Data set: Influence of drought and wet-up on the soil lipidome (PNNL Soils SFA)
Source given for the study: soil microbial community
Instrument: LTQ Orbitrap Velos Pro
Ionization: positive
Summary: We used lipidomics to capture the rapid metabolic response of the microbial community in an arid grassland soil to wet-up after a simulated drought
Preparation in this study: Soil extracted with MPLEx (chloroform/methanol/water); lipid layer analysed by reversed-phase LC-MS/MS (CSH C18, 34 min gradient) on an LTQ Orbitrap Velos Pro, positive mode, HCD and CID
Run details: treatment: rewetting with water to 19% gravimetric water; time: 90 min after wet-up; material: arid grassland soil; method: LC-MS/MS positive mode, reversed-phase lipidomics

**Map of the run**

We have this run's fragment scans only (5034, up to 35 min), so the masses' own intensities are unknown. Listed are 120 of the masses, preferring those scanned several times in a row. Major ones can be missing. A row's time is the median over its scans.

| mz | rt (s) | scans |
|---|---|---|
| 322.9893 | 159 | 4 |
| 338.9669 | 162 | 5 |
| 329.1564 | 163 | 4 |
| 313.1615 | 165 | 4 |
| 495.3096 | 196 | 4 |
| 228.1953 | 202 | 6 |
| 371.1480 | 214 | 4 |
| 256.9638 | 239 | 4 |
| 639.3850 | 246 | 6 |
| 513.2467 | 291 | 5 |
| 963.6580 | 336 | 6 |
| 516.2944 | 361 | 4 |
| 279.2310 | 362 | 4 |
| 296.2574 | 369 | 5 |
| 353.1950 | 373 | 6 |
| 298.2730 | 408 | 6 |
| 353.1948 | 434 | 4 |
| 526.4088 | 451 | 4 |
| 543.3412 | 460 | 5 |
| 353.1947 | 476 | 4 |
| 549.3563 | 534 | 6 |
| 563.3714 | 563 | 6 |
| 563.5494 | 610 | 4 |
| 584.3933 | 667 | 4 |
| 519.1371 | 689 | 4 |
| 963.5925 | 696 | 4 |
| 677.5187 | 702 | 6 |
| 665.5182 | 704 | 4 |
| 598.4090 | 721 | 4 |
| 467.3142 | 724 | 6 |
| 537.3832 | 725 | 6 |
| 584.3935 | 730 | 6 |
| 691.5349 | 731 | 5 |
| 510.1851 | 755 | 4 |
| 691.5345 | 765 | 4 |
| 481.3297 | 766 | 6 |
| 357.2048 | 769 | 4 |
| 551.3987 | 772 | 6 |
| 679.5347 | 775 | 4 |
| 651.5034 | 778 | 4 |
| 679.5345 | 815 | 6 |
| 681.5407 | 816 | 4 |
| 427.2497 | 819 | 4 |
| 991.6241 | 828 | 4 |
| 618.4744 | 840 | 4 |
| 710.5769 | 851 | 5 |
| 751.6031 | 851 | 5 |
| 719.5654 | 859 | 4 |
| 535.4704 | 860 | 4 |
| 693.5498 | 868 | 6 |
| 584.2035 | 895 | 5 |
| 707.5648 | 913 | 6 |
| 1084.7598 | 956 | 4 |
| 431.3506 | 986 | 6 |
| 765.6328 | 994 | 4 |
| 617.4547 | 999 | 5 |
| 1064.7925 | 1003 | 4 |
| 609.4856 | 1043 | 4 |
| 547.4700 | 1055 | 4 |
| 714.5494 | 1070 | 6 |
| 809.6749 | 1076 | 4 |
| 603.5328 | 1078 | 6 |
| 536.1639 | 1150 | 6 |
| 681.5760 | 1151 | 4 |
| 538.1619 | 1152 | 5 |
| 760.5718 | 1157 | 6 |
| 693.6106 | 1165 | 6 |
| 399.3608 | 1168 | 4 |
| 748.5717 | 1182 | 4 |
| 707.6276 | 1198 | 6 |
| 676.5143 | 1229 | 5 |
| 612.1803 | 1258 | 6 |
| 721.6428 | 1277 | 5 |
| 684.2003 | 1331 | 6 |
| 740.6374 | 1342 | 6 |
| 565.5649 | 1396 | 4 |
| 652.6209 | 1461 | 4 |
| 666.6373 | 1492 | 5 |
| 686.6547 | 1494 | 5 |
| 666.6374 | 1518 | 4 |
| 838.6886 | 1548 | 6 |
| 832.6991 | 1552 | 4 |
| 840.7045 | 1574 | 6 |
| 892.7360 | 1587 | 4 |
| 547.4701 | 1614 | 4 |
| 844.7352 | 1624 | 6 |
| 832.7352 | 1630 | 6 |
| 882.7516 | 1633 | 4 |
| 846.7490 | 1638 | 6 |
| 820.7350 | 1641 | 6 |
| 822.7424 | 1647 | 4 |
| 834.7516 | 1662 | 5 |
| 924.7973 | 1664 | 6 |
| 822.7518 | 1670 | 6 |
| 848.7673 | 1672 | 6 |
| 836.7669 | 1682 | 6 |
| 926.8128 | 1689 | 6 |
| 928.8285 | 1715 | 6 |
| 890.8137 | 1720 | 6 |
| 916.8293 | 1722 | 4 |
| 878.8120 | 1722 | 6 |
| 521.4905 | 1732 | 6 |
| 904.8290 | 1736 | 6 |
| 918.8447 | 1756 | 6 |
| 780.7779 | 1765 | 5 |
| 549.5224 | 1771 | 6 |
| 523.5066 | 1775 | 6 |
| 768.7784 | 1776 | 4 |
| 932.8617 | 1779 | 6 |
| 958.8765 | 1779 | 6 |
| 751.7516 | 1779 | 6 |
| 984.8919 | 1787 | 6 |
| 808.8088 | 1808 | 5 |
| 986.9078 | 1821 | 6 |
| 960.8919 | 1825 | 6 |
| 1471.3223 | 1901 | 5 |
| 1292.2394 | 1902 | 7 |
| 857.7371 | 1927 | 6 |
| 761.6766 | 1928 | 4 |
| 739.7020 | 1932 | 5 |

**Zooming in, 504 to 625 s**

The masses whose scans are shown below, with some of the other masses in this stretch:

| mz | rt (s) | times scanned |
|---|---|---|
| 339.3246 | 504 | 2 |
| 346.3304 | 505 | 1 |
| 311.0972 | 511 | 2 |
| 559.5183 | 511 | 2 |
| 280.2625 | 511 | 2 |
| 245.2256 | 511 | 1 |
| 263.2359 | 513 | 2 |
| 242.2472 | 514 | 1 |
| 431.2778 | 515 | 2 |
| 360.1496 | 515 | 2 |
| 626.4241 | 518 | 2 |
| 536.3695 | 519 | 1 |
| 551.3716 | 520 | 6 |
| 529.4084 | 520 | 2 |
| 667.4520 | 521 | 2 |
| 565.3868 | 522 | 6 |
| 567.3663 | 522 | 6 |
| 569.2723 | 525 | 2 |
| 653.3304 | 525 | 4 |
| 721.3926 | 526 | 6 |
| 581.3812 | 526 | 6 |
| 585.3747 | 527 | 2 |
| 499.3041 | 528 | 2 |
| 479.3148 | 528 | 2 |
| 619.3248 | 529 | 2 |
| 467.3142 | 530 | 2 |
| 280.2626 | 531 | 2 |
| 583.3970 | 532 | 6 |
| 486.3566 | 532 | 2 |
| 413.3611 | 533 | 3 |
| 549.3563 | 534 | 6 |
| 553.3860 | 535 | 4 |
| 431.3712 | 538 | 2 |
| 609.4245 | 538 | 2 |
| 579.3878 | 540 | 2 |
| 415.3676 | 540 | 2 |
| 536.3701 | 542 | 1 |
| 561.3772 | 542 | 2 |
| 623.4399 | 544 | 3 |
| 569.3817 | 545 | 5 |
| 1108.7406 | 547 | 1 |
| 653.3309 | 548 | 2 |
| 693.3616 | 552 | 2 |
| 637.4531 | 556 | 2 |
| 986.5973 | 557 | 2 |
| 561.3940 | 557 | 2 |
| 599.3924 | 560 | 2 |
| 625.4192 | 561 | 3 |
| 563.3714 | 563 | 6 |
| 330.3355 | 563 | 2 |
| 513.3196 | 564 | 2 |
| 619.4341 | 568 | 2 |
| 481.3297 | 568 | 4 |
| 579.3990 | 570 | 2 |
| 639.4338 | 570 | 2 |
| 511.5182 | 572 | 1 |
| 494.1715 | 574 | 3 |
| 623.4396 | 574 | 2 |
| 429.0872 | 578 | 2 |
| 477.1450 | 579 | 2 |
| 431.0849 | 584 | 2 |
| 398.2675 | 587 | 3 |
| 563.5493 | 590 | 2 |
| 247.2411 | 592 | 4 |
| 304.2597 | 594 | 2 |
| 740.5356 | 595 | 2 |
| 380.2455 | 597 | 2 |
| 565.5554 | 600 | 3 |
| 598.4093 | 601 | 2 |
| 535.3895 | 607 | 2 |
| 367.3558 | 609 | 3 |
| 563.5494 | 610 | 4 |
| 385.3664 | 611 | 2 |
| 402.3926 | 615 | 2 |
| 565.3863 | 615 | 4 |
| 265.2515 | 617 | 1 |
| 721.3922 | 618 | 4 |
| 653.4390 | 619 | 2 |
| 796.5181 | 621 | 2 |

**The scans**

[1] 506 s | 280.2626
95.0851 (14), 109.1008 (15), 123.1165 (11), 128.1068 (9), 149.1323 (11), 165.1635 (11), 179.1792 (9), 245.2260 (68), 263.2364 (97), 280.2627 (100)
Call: Composition C18H34NO+; not identified further. Confidence 1.00.
Assigned peaks:
  95.0851 C7H11+
  109.1008 C8H13+
  123.1165 C9H15+
  128.1068 C7H14NO+
  149.1323 C11H17+
  165.1635 C12H21+
  179.1792 C13H23+
  245.2260 C18H29+ loss of H2O + NH3
  263.2364 C18H31O+ loss of NH3
  280.2627 precursor

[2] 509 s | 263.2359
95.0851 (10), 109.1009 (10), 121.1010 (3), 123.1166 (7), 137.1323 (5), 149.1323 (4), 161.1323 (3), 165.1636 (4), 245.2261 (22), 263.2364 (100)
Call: Composition C18H31O+; not identified further. Confidence 1.00. Likely class: Fatty Acyls.
Assigned peaks:
  95.0851 C7H11+
  109.1009 C8H13+
  121.1010 C9H13+
  123.1166 C9H15+
  137.1323 C10H17+
  149.1323 C11H17+
  161.1323 C12H17+
  165.1636 C12H21+ loss of C6H10O
  245.2261 C18H29+ loss of H2O
  263.2364 precursor

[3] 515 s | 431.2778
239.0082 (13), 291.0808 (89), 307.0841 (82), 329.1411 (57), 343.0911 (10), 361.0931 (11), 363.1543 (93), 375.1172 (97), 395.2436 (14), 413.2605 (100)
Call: Composition C26H39O5+; not identified further. A better scan would help confirm this. Some main peaks are unassigned, so the spectrum may be mixed.

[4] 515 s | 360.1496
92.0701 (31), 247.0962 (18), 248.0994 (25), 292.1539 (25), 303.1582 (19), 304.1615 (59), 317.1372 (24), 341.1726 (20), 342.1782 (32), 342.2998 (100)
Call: Low-mass fragments fit 92.0701 C3H10NO2+. No confident formula. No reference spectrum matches.

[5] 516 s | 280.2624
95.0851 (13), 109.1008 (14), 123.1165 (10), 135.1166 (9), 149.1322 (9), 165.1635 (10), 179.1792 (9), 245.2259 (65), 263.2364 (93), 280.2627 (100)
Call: Composition C18H34NO+; not identified further. May be an in-source fragment. Confidence 1.00.
Assigned peaks:
  95.0851 C7H11+
  109.1008 C8H13+
  123.1165 C9H15+
  135.1166 C10H15+
  149.1322 C11H17+
  165.1635 C12H21+
  179.1792 C13H23+
  245.2259 C18H29+ loss of H2O + NH3
  263.2364 C18H31O+ loss of NH3
  280.2627 precursor

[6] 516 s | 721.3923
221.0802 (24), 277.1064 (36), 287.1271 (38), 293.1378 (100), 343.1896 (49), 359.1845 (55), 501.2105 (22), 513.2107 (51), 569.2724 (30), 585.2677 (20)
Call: Best ion formula, uncertain: C43H53N4O6+. A better scan would help confirm this. Confidence 0.74.
Assigned peaks:
  221.0802 C12H13O4+
  501.2105 C28H29N4O5+
  513.2107 C29H29N4O5+
  569.2724 C33H37N4O5+
  585.2677 C33H37N4O6+

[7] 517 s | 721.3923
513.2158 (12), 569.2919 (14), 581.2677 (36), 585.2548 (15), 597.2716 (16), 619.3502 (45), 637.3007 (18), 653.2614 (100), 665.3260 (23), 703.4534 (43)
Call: Best ion formula, uncertain: C43H53N4O6+. A better scan would help confirm this. Some main peaks are unassigned, so the spectrum may be mixed.

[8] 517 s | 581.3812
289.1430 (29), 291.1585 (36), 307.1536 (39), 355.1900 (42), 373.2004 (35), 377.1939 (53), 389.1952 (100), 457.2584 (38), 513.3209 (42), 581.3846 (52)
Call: Best ion formula, uncertain: C36H53O6+. Confidence 0.88.
Assigned peaks:
  289.1430 C17H21O4+
  291.1585 C17H23O4+
  307.1536 C17H23O5+
  355.1900 C22H27O4+
  373.2004 C22H29O5+
  377.1939 C21H29O6+
  389.1952 C22H29O6+
  457.2584 C27H37O6+
  513.3209 C31H45O6+ loss of C5H8
  581.3846 precursor

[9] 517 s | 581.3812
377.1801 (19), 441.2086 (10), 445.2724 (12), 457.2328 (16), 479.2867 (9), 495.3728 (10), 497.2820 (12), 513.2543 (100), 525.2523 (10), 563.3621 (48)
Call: Best ion formula, uncertain: C36H53O6+. A better scan would help confirm this. Some main peaks are unassigned, so the spectrum may be mixed.

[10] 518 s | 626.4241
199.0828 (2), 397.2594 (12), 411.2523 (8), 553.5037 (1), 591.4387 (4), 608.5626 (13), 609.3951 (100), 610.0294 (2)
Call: C34H60NO9+; most likely C34H56O9 as [M+NH4]+. No structure assigned. A better scan would help confirm this. Confidence 0.91.
Chance of each structure for C34H56O9 [M+NH4]+:
  7% CCC1CC2CCC(O2)C(C)C(=O)OC(C(C)C)CC2CCC(O2)C(C)C(=O)OC(CC)CC2CCC(O2)C(C)C(=O)O1 (in silico)
  3% CCC1CC2CCC(O2)C(CC)C(=O)OC(CC)CC2CCC(O2)C(C)C(=O)OC(CC)CC2CCC(O2)C(C)C(=O)O1 (in silico)
  90% not listed
Assigned peaks:
  609.3951 C34H57O9+ loss of NH3

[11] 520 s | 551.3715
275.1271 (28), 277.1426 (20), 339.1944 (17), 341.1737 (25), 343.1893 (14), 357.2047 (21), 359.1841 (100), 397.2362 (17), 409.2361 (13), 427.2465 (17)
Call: Best ion formula, uncertain: C35H51O5+. Confidence 0.76.
Assigned peaks:
  275.1271 C16H19O4+
  277.1426 C16H21O4+
  339.1944 C22H27O3+
  341.1737 C21H25O4+
  343.1893 C21H27O4+
  357.2047 C22H29O4+
  359.1841 C21H27O5+
  397.2362 C25H33O4+
  409.2361 C26H33O4+
  427.2465 C26H35O5+

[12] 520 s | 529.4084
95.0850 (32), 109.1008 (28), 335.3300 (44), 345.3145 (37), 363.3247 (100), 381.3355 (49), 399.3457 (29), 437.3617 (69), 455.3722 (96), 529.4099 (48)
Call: Best ion formula, uncertain: C30H57O7+. Confidence 0.56.
Assigned peaks:
  95.0850 C7H11+
  109.1008 C8H13+
  335.3300 C23H43O+
  363.3247 C24H43O2+
  381.3355 C24H45O3+
  399.3457 C24H47O4+
  437.3617 C27H49O4+ loss of C3H8O3
  455.3722 C27H51O5+ loss of C3H6O2
  529.4099 precursor

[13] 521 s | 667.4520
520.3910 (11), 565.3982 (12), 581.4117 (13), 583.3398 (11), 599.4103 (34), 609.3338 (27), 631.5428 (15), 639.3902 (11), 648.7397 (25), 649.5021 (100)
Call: Best ion formula, uncertain: C36H63N2O9+. Another ion of the same compound would help confirm this. Some main peaks are unassigned, so the spectrum may be mixed.

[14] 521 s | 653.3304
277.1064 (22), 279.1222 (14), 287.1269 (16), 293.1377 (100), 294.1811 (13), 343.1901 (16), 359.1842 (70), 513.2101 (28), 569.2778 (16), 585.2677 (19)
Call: Best ion formula, uncertain: C33H50N4NaO6S+. A better scan would help confirm this. Confidence 0.66.
Chance of each structure for C33H50N4O6S [M+Na]+:
  29% Remikiren, CC(C)(C)S(=O)(=O)CC(Cc1ccccc1)C(=O)NC(Cc1cnc[nH]1)C(=O)NC(CC1CCCCC1)C(O)C(O)C1CC1
  71% not listed
Assigned peaks:
  585.2677 C28H42N4NaO6S+ loss of C5H8

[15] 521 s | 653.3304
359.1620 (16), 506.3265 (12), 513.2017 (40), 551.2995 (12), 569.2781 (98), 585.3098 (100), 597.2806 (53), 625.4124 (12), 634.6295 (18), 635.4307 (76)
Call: Best ion formula, uncertain: C33H50N4NaO6S+. A better scan would help confirm this. Confidence 0.65.
Chance of each structure for C33H50N4O6S [M+Na]+:
  29% Remikiren, CC(C)(C)S(=O)(=O)CC(Cc1ccccc1)C(=O)NC(Cc1cnc[nH]1)C(=O)NC(CC1CCCCC1)C(O)C(O)C1CC1
  71% not listed
Assigned peaks:
  585.3098 C31H45N4O5S+ loss of C2H5NaO
  597.2806 C30H44N3NaO6S+•

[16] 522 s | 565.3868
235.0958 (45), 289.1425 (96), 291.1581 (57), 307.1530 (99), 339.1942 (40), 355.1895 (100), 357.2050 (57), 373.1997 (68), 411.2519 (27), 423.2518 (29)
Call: Best ion formula, uncertain: C36H53O5+. Confidence 0.88. Likely class: Prenol lipids.
Assigned peaks:
  235.0958 C13H15O4+
  289.1425 C17H21O4+
  291.1581 C17H23O4+
  307.1530 C17H23O5+
  339.1942 C22H27O3+
  355.1895 C22H27O4+
  357.2050 C22H29O4+
  373.1997 C22H29O5+
  411.2519 C26H35O4+
  423.2518 C27H35O4+

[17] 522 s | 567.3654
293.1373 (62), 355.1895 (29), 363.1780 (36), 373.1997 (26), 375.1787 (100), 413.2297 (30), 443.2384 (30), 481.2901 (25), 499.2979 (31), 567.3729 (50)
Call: C35H51O6+; most likely C35H50O6 as [M+H]+. No structure assigned. Confidence 0.85.
Assigned peaks:
  293.1373 C16H21O5+
  355.1895 C22H27O4+
  363.1780 C20H27O6+
  373.1997 C22H29O5+
  375.1787 C21H27O6+
  413.2297 C25H33O5+
  567.3729 precursor

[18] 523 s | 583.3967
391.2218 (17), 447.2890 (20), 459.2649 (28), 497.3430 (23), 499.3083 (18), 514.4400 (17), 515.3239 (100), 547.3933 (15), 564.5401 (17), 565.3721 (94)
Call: Composition C36H55O6+; not identified further. A better scan would help confirm this. Some main peaks are unassigned, so the spectrum may be mixed.

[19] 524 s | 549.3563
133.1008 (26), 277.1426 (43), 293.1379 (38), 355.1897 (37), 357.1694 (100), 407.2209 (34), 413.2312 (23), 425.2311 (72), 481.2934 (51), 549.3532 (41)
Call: Best ion formula, uncertain: C36H45N4O+. A better scan would help confirm this. Confidence 0.68.
Assigned peaks:
  133.1008 C10H13+
  277.1426 C17H17N4+
  293.1379 C17H17N4O+
  355.1897 C23H23N4+
  357.1694 C22H21N4O+
  407.2209 C27H27N4+
  413.2312 C26H29N4O+
  425.2311 C27H29N4O+
  481.2934 C31H37N4O+ loss of C5H8
  549.3532 precursor

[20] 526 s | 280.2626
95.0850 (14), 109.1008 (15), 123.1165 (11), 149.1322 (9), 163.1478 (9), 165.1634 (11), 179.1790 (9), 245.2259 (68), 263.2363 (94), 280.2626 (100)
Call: Composition C18H34NO+; not identified further. Confidence 1.00. Likely class: Fatty Acyls.
Assigned peaks:
  95.0850 C7H11+
  109.1008 C8H13+
  123.1165 C9H15+
  149.1322 C11H17+
  163.1478 C12H19+
  165.1634 C12H21+
  179.1790 C13H23+
  245.2259 C18H29+ loss of H2O + NH3
  263.2363 C18H31O+ loss of NH3
  280.2626 precursor

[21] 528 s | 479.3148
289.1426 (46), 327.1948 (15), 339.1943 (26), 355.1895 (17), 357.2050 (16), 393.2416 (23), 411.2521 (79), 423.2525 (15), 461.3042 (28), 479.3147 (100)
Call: Composition C31H43O4+; not identified further. Confidence 0.92.
Assigned peaks:
  289.1426 C17H21O4+
  327.1948 C21H27O3+
  339.1943 C22H27O3+
  355.1895 C22H27O4+
  357.2050 C22H29O4+
  393.2416 C26H33O3+ loss of C5H10O
  411.2521 C26H35O4+ loss of C5H8
  423.2525 C27H35O4+ loss of C4H8
  461.3042 C31H41O3+ loss of H2O
  479.3147 precursor

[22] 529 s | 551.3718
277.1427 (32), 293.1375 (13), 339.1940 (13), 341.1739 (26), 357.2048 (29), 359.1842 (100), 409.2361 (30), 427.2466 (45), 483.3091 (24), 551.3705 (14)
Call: Best ion formula, uncertain: C35H51O5+. Confidence 0.76.
Assigned peaks:
  277.1427 C16H21O4+
  293.1375 C16H21O5+
  339.1940 C22H27O3+
  341.1739 C21H25O4+
  357.2048 C22H29O4+
  359.1842 C21H27O5+
  409.2361 C26H33O4+
  427.2466 C26H35O5+
  483.3091 C30H43O5+ loss of C5H8
  551.3705 precursor

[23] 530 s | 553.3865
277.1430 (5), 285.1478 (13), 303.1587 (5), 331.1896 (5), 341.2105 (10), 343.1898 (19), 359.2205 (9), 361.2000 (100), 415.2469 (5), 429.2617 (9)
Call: C35H53O5+; most likely C35H52O5 as [M+H]+. No structure assigned. Confidence 0.95. Likely class: Prenol lipids.
Chance of each structure for C35H52O5 [M+H]+:
  14% CC(C)=CCCC(C)=CCC12CC3CC(C(C)(C)O)C(CC=C(C)C)(C1=O)C(=O)C(C(=O)C(C)C)(C2=O)C3(C)C
  86% not listed
Assigned peaks:
  277.1430 C16H21O4+
  285.1478 C18H21O3+
  303.1587 C18H23O4+
  331.1896 C20H27O4+
  341.2105 C22H29O3+
  343.1898 C21H27O4+
  359.2205 C22H31O4+
  361.2000 C21H29O5+
  415.2469 C25H35O5+
  429.2617 C26H37O5+

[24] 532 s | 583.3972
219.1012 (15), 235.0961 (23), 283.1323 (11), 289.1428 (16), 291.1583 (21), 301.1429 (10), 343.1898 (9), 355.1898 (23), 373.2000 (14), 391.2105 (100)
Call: C36H55O6+; most likely C36H54O6 as [M+H]+. No structure assigned. Confidence 0.91.
Assigned peaks:
  219.1012 C13H15O3+
  235.0961 C13H15O4+
  283.1323 C18H19O3+
  289.1428 C17H21O4+
  291.1583 C17H23O4+
  301.1429 C18H21O4+
  343.1898 C21H27O4+
  355.1898 C22H27O4+
  373.2000 C22H29O5+
  391.2105 C22H31O6+

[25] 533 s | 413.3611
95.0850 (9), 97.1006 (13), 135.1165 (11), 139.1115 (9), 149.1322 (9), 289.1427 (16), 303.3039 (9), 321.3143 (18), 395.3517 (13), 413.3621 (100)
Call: Lipid MG 22:1 (C25H48O4, [M+H]+); chains and positions are not fixed. Confidence 0.92.
Assigned peaks:
  95.0850 C7H11+
  97.1006 C7H13+
  135.1165 C10H15+
  139.1115 C9H15O+
  149.1322 C11H17+
  303.3039 C22H39+
  321.3143 C22H41O+ loss of C3H8O3
  395.3517 C25H47O3+ loss of H2O
  413.3621 precursor

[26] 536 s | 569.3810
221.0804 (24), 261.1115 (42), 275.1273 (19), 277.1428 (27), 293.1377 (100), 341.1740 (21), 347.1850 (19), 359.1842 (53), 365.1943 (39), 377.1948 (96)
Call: C35H53O6+; most likely C35H52O6 as [M+H]+. No structure assigned. Confidence 0.95.
Assigned peaks:
  221.0804 C12H13O4+
  261.1115 C15H17O4+
  275.1273 C16H19O4+
  277.1428 C16H21O4+
  293.1377 C16H21O5+
  341.1740 C21H25O4+
  347.1850 C20H27O5+
  359.1842 C21H27O5+
  365.1943 C20H29O6+
  377.1948 C21H29O6+

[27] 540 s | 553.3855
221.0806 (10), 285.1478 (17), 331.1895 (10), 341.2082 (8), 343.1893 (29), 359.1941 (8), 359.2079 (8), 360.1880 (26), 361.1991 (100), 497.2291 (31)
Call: C35H53O5+; most likely C35H52O5 as [M+H]+. No structure assigned. Confidence 0.92.
Chance of each structure for C35H52O5 [M+H]+:
  14% CC(C)=CCCC(C)=CCC12CC3CC(C(C)(C)O)C(CC=C(C)C)(C1=O)C(=O)C(C(=O)C(C)C)(C2=O)C3(C)C
  86% not listed
Assigned peaks:
  221.0806 C12H13O4+
  285.1478 C18H21O3+
  331.1895 C20H27O4+
  343.1893 C21H27O4+
  361.1991 C21H29O5+

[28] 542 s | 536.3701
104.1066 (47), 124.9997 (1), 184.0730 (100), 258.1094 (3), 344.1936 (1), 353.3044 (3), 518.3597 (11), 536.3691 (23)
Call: lysophosphatidylcholine; LPC 19:1; C27H54NO7P; [M+H]+.
Assigned peaks:
  104.1066 C5H14NO+
  184.0730 C5H15NO4P+
  518.3597 C27H53NO6P+ loss of H2O
  536.3691 precursor

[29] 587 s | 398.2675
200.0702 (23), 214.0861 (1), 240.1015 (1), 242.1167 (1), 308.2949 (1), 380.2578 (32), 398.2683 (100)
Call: C25H36NO3+; most likely C25H35NO3 as [M+H]+. No structure assigned. Confidence 0.98.
Assigned peaks:
  200.0702 C12H10NO2+
  380.2578 C25H34NO2+ loss of H2O
  398.2683 precursor

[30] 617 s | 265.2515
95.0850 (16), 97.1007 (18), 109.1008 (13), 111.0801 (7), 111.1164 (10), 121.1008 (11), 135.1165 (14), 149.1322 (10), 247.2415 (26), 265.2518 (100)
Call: Composition C18H33O+; not identified further. Confidence 1.00. Likely class: Fatty Acyls.
Assigned peaks:
  95.0850 C7H11+
  97.1007 C7H13+
  109.1008 C8H13+
  111.0801 C7H11O+
  111.1164 C8H15+
  121.1008 C9H13+
  135.1165 C10H15+
  149.1322 C11H17+
  247.2415 C18H31+ loss of H2O
  265.2518 precursor

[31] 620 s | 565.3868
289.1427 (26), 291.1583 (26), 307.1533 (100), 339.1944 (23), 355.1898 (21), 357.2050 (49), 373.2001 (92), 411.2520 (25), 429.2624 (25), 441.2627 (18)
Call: Best ion formula, uncertain: C36H53O5+. Confidence 0.88. Likely class: Prenol lipids.
Assigned peaks:
  289.1427 C17H21O4+
  291.1583 C17H23O4+
  307.1533 C17H23O5+
  339.1944 C22H27O3+
  355.1898 C22H27O4+
  357.2050 C22H29O4+
  373.2001 C22H29O5+
  411.2520 C26H35O4+
  429.2624 C26H37O5+
  441.2627 C27H37O5+

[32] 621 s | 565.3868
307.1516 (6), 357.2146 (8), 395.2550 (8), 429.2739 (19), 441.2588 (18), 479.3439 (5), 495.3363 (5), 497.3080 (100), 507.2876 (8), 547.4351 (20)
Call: Best ion formula, uncertain: C36H53O5+. A better scan would help confirm this. Some main peaks are unassigned, so the spectrum may be mixed.

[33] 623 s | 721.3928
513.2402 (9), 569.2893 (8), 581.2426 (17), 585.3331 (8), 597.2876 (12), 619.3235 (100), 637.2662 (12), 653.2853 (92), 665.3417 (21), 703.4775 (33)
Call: Best ion formula, uncertain: C43H53N4O6+.

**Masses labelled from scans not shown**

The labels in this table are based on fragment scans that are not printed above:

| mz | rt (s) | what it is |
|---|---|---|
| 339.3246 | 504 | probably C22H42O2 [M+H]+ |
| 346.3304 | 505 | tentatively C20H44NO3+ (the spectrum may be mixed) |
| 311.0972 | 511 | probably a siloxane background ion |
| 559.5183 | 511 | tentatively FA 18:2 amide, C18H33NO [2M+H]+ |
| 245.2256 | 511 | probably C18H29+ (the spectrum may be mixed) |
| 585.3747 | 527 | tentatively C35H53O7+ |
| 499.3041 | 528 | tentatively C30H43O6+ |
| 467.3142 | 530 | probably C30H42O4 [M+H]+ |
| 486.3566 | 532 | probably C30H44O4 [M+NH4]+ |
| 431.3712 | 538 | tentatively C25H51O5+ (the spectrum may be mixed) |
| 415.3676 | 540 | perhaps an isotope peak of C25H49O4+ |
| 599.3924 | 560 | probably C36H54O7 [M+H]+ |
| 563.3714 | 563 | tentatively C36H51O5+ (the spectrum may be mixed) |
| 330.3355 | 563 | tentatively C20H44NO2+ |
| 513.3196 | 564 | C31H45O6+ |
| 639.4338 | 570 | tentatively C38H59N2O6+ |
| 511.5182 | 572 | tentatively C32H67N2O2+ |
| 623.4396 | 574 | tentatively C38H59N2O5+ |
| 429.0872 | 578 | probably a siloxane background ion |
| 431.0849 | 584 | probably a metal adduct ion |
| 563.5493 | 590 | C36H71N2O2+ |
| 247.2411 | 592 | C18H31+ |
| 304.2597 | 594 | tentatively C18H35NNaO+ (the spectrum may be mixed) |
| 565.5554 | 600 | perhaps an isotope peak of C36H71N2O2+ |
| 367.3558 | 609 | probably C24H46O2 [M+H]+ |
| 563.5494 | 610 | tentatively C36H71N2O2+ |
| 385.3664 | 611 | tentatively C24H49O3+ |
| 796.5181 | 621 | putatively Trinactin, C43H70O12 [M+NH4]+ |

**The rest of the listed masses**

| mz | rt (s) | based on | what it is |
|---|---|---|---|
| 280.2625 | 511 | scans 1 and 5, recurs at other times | C18H34NO+ (perhaps background, or a peak's tail) |
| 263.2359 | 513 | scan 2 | C18H31O+ |
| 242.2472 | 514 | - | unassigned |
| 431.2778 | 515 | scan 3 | probably C26H39O5+ (the spectrum may be mixed) |
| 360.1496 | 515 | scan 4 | unassigned |
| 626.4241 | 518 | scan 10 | probably C34H56O9 [M+NH4]+ |
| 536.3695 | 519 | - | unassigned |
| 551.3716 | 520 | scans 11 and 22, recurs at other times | tentatively C35H51O5+ (perhaps background, or a peak's tail) |
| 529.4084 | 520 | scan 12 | tentatively C30H57O7+ |
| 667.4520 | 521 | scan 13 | tentatively C36H63N2O9+ (the spectrum may be mixed) |
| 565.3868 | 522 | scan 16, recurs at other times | tentatively C36H53O5+ (perhaps background, or a peak's tail) |
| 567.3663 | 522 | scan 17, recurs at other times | probably C35H50O6 [M+H]+ (perhaps background, or a peak's tail) |
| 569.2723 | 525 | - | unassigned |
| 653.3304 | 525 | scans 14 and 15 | tentatively C33H50N4NaO6S+ |
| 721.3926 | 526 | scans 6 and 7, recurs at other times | tentatively C43H53N4O6+ (perhaps background, or a peak's tail) |
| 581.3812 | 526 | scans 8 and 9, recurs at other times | tentatively C36H53O6+ (perhaps background, or a peak's tail) |
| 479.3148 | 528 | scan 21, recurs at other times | C31H43O4+ (perhaps background, or a peak's tail) |
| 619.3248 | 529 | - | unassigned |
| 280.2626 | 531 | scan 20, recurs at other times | C18H34NO+ (perhaps background, or a peak's tail) |
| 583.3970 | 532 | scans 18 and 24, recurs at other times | probably C36H54O6 [M+H]+ (perhaps background, or a peak's tail) |
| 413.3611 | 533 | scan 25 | MG 22:1, C25H48O4 [M+H]+ |
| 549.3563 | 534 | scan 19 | tentatively C36H45N4O+ |
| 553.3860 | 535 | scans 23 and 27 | probably C35H52O5 [M+H]+ |
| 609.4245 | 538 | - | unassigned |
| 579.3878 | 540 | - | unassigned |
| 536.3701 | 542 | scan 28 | LPC 19:1, C27H54NO7P [M+H]+ |
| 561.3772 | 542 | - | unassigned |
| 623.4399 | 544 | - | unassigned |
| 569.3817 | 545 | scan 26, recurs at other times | probably C35H52O6 [M+H]+ (perhaps background, or a peak's tail) |
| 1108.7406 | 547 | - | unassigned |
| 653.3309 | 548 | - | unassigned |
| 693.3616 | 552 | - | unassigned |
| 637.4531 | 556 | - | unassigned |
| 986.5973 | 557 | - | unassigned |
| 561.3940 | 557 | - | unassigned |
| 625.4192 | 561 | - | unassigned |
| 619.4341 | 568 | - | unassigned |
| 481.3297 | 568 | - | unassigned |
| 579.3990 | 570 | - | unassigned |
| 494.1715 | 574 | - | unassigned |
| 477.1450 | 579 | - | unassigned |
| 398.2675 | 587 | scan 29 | probably C25H35NO3 [M+H]+ |
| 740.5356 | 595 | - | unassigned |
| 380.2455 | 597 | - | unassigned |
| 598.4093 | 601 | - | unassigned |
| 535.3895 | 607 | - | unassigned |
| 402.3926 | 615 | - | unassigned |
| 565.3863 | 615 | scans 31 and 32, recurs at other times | tentatively C36H53O5+ (perhaps background, or a peak's tail) |
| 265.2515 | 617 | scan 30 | C18H33O+ |
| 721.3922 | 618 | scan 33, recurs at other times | tentatively C43H53N4O6+ (perhaps background, or a peak's tail) |
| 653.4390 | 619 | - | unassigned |